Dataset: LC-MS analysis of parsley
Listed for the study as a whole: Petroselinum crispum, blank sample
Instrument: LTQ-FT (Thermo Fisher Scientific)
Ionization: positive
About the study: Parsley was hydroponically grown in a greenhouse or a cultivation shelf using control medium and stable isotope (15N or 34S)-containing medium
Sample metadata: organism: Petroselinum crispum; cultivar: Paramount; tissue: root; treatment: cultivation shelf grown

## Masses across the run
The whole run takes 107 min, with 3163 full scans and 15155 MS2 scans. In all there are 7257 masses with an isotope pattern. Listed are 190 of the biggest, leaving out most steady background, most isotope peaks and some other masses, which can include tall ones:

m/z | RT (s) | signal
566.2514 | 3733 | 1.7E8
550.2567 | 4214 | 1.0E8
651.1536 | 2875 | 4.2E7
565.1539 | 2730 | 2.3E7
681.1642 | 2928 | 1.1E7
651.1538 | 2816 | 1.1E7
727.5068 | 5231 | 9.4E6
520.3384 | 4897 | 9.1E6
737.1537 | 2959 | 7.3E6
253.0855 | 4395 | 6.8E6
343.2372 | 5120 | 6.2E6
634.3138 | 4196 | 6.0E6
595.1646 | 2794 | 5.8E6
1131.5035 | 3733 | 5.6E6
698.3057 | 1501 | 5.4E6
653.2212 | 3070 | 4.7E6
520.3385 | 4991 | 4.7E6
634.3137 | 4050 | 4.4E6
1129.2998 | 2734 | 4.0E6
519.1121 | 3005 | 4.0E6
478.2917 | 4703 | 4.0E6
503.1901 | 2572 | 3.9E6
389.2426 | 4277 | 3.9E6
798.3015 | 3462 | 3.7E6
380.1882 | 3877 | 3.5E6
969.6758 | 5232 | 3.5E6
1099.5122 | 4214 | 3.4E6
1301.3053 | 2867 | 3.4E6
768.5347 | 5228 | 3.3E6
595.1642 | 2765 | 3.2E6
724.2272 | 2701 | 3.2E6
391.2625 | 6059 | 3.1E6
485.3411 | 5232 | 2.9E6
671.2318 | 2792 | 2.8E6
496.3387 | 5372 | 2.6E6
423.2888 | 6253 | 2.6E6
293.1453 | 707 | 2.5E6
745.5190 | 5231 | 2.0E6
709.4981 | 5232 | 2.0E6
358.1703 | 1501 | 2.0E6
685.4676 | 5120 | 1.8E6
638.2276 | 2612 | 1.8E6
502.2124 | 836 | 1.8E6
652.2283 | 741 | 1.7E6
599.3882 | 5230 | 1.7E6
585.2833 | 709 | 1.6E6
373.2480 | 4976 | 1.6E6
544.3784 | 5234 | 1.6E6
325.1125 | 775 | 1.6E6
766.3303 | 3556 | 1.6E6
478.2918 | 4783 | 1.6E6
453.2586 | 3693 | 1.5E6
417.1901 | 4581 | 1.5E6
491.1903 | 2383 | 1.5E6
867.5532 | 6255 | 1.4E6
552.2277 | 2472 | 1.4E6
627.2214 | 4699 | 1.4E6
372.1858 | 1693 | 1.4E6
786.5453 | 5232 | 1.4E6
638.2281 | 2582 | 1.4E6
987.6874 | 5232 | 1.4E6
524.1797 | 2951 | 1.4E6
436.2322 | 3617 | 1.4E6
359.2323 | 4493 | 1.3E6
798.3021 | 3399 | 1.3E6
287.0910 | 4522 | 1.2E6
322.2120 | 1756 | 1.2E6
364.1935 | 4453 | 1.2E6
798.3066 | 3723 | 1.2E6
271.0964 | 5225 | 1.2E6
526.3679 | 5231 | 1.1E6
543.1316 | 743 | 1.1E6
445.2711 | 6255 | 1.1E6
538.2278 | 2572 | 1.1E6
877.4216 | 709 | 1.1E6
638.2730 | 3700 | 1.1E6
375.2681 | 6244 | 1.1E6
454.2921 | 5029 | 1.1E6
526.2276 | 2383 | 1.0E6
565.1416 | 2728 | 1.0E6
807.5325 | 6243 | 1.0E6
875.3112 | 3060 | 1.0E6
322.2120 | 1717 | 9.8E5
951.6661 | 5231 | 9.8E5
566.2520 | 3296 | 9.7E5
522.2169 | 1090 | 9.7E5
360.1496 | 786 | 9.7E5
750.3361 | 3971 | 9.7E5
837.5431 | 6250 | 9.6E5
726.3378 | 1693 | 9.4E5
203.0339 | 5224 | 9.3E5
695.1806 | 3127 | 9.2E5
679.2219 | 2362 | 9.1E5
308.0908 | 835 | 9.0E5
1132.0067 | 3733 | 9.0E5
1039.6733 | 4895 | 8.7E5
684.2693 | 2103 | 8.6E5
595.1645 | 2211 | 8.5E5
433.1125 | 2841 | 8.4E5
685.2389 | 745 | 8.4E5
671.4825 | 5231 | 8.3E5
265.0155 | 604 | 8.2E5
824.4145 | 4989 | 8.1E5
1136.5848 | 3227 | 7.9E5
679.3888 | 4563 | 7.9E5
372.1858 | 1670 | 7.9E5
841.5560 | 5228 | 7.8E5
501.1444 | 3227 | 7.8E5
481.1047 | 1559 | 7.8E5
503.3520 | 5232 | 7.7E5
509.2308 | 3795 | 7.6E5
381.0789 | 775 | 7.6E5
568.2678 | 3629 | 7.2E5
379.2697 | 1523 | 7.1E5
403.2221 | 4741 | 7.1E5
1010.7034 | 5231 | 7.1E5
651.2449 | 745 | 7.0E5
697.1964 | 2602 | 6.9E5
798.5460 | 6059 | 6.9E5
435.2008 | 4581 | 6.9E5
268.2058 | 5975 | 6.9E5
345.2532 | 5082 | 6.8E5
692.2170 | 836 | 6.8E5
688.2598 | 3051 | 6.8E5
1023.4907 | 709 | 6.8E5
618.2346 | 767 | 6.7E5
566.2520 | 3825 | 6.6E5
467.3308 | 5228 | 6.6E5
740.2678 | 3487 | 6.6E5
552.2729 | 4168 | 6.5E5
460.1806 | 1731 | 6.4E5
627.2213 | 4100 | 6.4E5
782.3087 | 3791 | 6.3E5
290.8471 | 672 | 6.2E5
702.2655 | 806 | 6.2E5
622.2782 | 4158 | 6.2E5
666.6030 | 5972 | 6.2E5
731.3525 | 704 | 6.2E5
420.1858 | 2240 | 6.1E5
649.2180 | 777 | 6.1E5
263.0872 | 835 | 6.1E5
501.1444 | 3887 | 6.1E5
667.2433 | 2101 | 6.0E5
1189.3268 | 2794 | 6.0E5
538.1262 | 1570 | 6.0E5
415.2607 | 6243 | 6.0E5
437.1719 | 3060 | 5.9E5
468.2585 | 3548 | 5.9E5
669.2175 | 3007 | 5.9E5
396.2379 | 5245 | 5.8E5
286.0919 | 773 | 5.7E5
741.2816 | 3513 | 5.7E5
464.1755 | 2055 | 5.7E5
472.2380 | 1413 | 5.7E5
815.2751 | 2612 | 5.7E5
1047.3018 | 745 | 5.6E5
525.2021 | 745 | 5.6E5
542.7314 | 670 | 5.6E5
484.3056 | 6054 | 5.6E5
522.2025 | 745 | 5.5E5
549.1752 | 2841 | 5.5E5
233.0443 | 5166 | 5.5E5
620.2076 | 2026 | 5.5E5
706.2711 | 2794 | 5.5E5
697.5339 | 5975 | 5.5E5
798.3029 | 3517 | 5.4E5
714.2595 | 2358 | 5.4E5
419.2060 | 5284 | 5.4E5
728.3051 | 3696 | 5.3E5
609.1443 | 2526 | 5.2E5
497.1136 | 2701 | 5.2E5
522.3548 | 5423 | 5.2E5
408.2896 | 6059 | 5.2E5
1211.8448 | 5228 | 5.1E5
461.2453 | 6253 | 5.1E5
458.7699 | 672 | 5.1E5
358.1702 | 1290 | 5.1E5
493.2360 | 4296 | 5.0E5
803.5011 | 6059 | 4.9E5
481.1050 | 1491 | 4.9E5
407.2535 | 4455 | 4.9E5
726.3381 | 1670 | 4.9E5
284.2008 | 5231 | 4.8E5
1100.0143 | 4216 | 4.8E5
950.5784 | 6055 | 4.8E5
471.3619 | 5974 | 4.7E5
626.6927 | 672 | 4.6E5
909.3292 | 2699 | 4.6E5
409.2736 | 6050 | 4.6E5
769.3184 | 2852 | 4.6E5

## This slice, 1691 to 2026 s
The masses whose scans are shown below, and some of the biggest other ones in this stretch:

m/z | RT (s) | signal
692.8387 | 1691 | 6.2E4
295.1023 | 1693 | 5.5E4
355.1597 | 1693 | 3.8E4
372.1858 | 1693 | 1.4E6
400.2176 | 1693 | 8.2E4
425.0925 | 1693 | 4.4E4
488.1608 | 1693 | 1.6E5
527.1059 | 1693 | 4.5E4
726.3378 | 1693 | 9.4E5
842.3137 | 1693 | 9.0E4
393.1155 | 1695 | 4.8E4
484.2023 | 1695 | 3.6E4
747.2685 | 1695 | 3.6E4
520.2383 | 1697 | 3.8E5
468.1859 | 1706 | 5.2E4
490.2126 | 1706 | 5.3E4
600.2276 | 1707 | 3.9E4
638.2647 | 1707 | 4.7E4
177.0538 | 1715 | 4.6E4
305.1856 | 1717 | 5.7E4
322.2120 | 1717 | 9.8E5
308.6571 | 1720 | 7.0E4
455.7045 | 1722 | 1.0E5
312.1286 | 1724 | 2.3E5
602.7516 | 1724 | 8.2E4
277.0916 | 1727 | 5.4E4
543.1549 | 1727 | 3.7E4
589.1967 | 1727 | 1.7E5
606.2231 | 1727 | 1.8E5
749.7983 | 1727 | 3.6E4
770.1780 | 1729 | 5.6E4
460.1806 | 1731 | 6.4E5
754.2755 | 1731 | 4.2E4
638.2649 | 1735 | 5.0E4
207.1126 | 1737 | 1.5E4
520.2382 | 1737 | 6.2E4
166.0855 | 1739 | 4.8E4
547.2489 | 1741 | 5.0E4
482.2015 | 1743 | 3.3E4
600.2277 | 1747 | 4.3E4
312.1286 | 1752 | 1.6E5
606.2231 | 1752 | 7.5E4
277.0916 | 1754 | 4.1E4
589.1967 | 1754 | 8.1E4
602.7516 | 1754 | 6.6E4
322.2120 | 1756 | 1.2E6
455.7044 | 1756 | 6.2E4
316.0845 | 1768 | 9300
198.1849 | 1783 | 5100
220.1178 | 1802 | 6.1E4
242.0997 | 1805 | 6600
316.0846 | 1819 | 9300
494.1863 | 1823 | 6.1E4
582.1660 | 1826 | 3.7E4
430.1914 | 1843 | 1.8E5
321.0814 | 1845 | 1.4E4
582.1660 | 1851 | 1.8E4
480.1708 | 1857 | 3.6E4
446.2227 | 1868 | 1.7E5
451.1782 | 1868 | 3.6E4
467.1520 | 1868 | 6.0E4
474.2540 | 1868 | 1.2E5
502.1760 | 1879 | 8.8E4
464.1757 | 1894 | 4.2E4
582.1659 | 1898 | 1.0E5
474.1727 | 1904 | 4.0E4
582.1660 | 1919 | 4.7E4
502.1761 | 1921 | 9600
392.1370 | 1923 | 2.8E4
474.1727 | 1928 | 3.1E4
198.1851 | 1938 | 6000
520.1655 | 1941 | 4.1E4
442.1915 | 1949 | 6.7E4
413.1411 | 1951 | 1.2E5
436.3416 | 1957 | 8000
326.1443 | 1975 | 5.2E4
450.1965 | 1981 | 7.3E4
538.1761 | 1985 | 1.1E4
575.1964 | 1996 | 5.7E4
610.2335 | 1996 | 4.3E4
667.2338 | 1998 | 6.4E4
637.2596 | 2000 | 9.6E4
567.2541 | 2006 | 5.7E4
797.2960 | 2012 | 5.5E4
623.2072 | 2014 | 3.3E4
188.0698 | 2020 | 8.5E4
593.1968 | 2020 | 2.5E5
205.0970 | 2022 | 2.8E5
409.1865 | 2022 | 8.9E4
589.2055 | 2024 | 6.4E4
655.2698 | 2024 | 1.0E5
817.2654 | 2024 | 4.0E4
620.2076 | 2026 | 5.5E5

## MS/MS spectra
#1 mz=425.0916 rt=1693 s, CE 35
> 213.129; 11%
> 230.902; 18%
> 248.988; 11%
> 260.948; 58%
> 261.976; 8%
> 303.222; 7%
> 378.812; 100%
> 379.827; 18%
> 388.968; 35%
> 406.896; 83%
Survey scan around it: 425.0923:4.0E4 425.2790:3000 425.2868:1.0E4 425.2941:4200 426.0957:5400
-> Likely inorganic or metal-containing ion.

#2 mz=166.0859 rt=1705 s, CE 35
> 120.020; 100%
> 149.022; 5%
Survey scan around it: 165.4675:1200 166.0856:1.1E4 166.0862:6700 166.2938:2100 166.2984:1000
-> Ion formula probably C9H12NO2+. A better scan would help confirm this. The spectrum may be mixed.
Assigned peaks: m/z 120.020 C7H4O2+•

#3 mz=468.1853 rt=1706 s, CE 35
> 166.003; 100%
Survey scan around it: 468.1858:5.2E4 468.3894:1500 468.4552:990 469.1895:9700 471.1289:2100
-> Unknown.

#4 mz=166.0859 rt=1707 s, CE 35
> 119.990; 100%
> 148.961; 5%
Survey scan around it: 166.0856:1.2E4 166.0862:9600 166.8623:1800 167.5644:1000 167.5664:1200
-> Ion formula probably C9H12NO2+. A better scan would help confirm this. Much of the strong signal is not assigned to this ion. The spectrum may be mixed.

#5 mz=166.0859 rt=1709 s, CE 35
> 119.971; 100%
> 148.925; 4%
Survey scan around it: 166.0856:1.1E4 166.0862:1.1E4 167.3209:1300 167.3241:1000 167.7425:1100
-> Ion formula probably C9H12NO2+. A better scan would help confirm this. Much of the strong signal is not assigned to this ion.

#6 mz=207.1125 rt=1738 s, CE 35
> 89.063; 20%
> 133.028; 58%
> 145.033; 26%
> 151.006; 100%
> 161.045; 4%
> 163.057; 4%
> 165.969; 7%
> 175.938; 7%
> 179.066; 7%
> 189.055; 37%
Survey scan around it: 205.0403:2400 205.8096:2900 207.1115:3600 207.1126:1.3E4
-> Ion formula probably C11H15N2O2+. A better scan would help confirm this. Much of the strong signal is not assigned to this ion.

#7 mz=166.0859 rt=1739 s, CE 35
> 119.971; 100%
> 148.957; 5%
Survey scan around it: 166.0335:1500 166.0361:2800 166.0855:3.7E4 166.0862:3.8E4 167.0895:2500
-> Ion formula probably C9H12NO2+. A better scan would help confirm this. Much of the strong signal is not assigned to this ion. The spectrum may be mixed.

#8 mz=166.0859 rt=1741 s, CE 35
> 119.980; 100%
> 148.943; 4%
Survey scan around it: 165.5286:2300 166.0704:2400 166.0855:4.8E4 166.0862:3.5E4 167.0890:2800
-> Ion formula probably C9H12NO2+. A better scan would help confirm this. Much of the strong signal is not assigned to this ion. The spectrum may be mixed.

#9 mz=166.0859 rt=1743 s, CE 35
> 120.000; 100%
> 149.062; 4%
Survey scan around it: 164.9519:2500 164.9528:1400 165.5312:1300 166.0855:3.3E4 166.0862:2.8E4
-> Ion formula probably C9H12NO2+. Much of the strong signal is not assigned to this ion.

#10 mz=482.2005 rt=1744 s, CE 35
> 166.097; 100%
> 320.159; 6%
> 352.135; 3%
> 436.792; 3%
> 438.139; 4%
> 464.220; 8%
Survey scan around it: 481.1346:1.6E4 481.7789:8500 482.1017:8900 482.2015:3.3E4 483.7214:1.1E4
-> Unknown.

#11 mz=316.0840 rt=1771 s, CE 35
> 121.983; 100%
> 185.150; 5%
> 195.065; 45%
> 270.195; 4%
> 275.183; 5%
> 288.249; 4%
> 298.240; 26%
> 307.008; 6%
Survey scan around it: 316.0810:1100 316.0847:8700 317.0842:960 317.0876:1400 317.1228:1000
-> Ranked ion formulas (unconfirmed): C13H18NO6S+ 0.19.

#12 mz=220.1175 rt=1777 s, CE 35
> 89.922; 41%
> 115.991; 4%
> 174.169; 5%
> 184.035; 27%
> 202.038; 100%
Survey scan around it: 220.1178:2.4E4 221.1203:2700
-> Ion formula probably C9H18NO5+. A better scan would help confirm this. Much of the strong signal is not assigned to this ion.

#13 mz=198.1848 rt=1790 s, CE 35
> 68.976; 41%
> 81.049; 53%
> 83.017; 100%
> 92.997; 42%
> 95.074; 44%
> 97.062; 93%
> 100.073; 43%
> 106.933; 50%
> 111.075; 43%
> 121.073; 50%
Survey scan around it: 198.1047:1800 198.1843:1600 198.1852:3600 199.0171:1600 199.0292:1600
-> Ion formula probably C12H24NO+. Much of the strong signal is not assigned to this ion.

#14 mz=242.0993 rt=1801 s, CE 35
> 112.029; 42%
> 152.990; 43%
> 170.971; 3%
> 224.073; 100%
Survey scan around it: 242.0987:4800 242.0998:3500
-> Ion formula probably C9H17NNaO5+. Another ion of the same compound would help confirm this. Much of the strong signal is not assigned to this ion.

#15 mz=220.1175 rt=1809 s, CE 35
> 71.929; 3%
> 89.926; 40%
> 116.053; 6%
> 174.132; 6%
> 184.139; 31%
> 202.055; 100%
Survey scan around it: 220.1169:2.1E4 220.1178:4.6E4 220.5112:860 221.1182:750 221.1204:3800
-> Ion formula probably C9H18NO5+. Much of the strong signal is not assigned to this ion.

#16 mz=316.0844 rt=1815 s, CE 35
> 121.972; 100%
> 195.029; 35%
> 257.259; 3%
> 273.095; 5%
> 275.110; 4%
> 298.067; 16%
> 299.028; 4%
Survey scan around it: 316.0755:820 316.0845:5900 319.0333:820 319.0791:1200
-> Ranked ion formulas (unconfirmed): C13H18NO6S+ 0.31.

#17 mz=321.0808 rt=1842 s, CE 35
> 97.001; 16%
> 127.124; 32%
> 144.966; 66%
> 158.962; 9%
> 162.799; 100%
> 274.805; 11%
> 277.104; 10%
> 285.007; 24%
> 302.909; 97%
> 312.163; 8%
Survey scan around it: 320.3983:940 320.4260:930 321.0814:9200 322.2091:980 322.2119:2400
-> Unknown.

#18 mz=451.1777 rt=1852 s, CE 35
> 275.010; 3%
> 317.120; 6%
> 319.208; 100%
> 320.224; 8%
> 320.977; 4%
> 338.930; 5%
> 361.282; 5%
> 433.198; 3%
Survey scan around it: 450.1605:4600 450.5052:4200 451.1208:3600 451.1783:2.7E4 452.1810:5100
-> Ranked ion formulas (unconfirmed): C24H29FKN2O3+ 0.14.

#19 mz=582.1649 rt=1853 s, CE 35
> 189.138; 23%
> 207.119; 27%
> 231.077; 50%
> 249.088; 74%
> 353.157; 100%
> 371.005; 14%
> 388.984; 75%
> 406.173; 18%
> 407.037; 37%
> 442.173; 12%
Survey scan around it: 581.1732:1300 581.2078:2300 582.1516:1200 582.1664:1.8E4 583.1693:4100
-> Ranked ion formulas (unconfirmed): C33H26F2N3O3S+ 0.35.

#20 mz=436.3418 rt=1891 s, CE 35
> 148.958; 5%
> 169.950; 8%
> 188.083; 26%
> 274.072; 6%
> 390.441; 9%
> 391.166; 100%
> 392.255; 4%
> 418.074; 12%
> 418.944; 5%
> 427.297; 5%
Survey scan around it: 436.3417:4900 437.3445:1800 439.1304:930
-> Ion formula probably C26H46NO4+. Much of the strong signal is not assigned to this ion.

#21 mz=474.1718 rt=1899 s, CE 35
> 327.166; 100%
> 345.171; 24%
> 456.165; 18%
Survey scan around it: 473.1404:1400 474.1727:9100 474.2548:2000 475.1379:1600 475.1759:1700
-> Ranked ion formulas (unconfirmed): C22H29NNaO9+ 0.54. Top candidate: [M+Na]+ of C22H29NO9. Assuming C22H29NNaO9+: fragments: 456.165 C22H27NNaO8+, 345.171 C20H25O5+.

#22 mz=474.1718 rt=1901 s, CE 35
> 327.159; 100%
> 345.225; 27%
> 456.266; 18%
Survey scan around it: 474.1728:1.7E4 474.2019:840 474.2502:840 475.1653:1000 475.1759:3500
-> Ranked ion formulas (unconfirmed): C16H38NNaO7PS2+ 0.65.

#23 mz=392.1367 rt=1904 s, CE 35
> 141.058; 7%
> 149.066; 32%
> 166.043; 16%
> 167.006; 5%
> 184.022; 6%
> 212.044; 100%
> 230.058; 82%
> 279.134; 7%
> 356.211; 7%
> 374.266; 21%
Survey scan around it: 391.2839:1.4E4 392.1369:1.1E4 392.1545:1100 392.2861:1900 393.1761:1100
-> Ion formula probably C19H23ClN3O4+.
Assigned peaks: m/z 212.044 C5H11ClN3O4+; m/z 230.058 C10H13ClNO3+; m/z 279.134 C14H19N2O4+

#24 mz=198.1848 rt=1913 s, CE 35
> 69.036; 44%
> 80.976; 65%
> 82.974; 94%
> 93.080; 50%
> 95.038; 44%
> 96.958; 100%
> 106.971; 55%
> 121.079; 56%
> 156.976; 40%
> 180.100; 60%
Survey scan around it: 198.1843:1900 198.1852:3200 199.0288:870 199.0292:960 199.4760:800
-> Ion formula probably C12H24NO+. Much of the strong signal is not assigned to this ion.

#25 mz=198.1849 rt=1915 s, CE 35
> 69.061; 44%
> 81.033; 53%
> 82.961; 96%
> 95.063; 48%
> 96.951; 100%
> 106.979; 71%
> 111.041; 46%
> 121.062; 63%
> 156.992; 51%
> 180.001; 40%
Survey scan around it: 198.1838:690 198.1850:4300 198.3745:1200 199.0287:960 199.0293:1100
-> Ion formula probably C12H24NO+. Much of the strong signal is not assigned to this ion.

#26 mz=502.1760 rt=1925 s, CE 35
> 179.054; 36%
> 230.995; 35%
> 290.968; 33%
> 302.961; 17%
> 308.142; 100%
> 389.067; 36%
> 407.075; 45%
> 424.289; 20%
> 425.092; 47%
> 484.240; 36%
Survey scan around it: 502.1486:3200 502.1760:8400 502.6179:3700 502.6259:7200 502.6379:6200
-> Not annotated. The spectrum may be mixed.

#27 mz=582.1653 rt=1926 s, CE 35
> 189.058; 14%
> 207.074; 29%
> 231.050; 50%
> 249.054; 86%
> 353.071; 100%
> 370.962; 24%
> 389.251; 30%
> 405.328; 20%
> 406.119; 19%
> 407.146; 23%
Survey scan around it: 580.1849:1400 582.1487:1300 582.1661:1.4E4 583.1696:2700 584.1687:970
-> No annotation.

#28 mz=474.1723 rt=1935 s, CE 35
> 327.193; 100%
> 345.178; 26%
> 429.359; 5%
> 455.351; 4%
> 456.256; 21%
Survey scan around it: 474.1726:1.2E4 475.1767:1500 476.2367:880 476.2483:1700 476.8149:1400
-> [M+H]+ of C20H23N7O7; best candidate, uncertain: Folinic acid, Nc1nc(=O)c2c([nH]1)NCC(CNc1ccc(C(=O)NC(CCC(=O)O)C(=O)O)cc1)N2C=O.
Assigned peaks: m/z 327.193 C17H23N6O+

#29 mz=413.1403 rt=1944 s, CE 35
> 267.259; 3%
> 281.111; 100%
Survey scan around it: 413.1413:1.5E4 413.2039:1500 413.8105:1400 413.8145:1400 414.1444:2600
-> Ion formula probably C15H21N6O8+. A better scan would help confirm this.

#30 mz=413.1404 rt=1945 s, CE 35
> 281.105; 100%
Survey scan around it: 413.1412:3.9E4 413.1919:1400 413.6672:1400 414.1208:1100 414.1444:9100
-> Ion formula probably C15H21N6O8+. A better scan would help confirm this.

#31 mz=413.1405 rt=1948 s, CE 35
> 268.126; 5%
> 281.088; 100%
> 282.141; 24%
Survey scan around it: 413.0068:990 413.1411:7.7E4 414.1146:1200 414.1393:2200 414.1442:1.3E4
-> [M+H]+ of C15H20N6O8; best candidate, uncertain: N6-Threonylcarbamoyladenosine, CC(O)C(NC(=O)Nc1ncnc2c1ncn2C1OC(CO)C(O)C1O)C(=O)O. A better scan would help confirm this.
Chance of each structure for C15H20N6O8 [M+H]+: N6-Threonylcarbamoyladenosine, CC(O)C(NC(=O)Nc1ncnc2c1ncn2C1OC(CO)C(O)C1O)C(=O)O 0.54; something else 0.46
Assigned peaks: m/z 281.088 C11H13N4O5+

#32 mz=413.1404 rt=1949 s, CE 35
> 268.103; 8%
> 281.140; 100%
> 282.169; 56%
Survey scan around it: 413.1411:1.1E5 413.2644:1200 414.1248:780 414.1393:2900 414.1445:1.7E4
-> Ion formula probably C15H21N6O8+. A better scan would help confirm this. Much of the strong signal is not assigned to this ion.

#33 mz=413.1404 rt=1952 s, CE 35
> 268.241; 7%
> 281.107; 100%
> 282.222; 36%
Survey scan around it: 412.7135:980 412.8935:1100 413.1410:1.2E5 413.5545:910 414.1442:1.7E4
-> Ion formula probably C15H21N6O8+. A better scan would help confirm this.

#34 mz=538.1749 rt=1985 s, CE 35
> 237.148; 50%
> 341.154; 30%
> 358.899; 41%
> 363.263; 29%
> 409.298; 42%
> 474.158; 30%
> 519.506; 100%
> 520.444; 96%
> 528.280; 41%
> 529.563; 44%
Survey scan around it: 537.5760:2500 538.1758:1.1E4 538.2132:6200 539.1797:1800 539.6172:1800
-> Precursor loses CH2O2 + H2O to 474.158.

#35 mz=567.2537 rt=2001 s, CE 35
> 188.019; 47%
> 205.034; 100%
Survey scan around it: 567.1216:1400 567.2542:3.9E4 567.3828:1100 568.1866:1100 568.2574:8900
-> Ranked ion formulas (unconfirmed): C27H39N2O11+ 0.21.

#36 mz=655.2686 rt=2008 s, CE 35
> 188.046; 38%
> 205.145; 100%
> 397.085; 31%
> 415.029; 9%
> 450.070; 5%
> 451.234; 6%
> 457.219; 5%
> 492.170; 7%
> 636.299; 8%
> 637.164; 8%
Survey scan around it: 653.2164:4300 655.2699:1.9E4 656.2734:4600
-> Ranked ion formulas (unconfirmed): C22H49N4O14P2+ 0.33.

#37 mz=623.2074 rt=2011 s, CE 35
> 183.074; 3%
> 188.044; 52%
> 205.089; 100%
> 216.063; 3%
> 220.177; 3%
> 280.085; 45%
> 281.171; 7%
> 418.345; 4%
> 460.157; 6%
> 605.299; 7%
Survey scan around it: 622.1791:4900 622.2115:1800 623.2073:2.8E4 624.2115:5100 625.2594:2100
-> Ranked ion formulas (unconfirmed): C24H39N4O11S2+ 0.15.

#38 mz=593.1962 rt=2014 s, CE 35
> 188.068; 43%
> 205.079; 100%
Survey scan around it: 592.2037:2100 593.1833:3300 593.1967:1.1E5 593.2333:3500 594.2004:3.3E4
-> Ranked ion formulas (unconfirmed): C26H38N2NaO8S2+ 0.13.

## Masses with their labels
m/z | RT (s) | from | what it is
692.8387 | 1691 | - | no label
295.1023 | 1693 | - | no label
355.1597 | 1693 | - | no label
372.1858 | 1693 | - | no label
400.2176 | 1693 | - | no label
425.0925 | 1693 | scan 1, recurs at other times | probably an inorganic or metal-containing ion (perhaps background, or a peak's tail)
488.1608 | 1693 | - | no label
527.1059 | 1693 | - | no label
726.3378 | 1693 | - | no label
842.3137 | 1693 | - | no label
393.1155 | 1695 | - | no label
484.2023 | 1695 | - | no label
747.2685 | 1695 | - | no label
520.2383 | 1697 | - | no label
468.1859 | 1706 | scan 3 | no label
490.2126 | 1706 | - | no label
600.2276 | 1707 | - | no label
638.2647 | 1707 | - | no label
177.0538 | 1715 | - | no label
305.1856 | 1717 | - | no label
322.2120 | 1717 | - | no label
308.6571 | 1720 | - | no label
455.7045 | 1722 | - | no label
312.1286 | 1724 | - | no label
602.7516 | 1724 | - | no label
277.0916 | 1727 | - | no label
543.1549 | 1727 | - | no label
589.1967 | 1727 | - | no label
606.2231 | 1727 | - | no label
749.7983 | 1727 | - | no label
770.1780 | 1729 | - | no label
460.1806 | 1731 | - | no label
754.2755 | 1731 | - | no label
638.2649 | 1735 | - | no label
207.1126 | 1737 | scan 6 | tentatively C11H15N2O2+ (the spectrum may be mixed)
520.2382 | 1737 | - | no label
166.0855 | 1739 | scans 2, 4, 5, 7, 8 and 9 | tentatively C9H12NO2+ (the spectrum may be mixed)
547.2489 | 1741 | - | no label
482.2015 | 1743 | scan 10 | no label
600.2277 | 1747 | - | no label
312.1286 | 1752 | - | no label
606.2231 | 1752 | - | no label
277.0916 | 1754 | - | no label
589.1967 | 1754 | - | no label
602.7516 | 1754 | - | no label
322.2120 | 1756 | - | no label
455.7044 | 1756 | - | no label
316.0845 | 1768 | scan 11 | no label
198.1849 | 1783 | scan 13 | tentatively C12H24NO+ (the spectrum may be mixed)
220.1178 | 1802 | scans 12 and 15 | tentatively C9H18NO5+ (the spectrum may be mixed)
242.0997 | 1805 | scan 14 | tentatively C9H17NNaO5+ (the spectrum may be mixed)
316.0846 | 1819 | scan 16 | no label
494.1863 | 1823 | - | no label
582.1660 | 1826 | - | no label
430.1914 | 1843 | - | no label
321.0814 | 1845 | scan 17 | no label
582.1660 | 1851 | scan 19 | no label
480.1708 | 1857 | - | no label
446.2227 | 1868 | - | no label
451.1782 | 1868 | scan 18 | no label
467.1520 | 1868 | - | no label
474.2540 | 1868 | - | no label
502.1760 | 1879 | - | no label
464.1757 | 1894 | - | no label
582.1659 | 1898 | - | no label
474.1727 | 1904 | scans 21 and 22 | no label
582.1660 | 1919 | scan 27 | no label
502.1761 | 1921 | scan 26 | no label
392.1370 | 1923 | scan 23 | tentatively C19H23ClN3O4+
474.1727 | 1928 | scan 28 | tentatively Folinic acid, C20H23N7O7 [M+H]+
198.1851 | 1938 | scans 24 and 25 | tentatively C12H24NO+ (the spectrum may be mixed)
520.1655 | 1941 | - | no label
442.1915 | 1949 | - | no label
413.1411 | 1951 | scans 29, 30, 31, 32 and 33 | tentatively N6-Threonylcarbamoyladenosine, C15H20N6O8 [M+H]+
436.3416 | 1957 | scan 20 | tentatively C26H46NO4+ (the spectrum may be mixed)
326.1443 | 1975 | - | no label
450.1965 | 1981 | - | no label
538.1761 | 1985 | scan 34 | no label
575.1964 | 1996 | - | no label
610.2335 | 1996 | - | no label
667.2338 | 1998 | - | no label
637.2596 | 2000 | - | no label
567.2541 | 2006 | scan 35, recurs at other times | no label (perhaps background, or a peak's tail)
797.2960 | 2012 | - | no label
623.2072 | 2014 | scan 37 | no label
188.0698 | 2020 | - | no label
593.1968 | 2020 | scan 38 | no label
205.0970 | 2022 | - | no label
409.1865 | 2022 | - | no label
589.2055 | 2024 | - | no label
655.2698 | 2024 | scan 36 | no label
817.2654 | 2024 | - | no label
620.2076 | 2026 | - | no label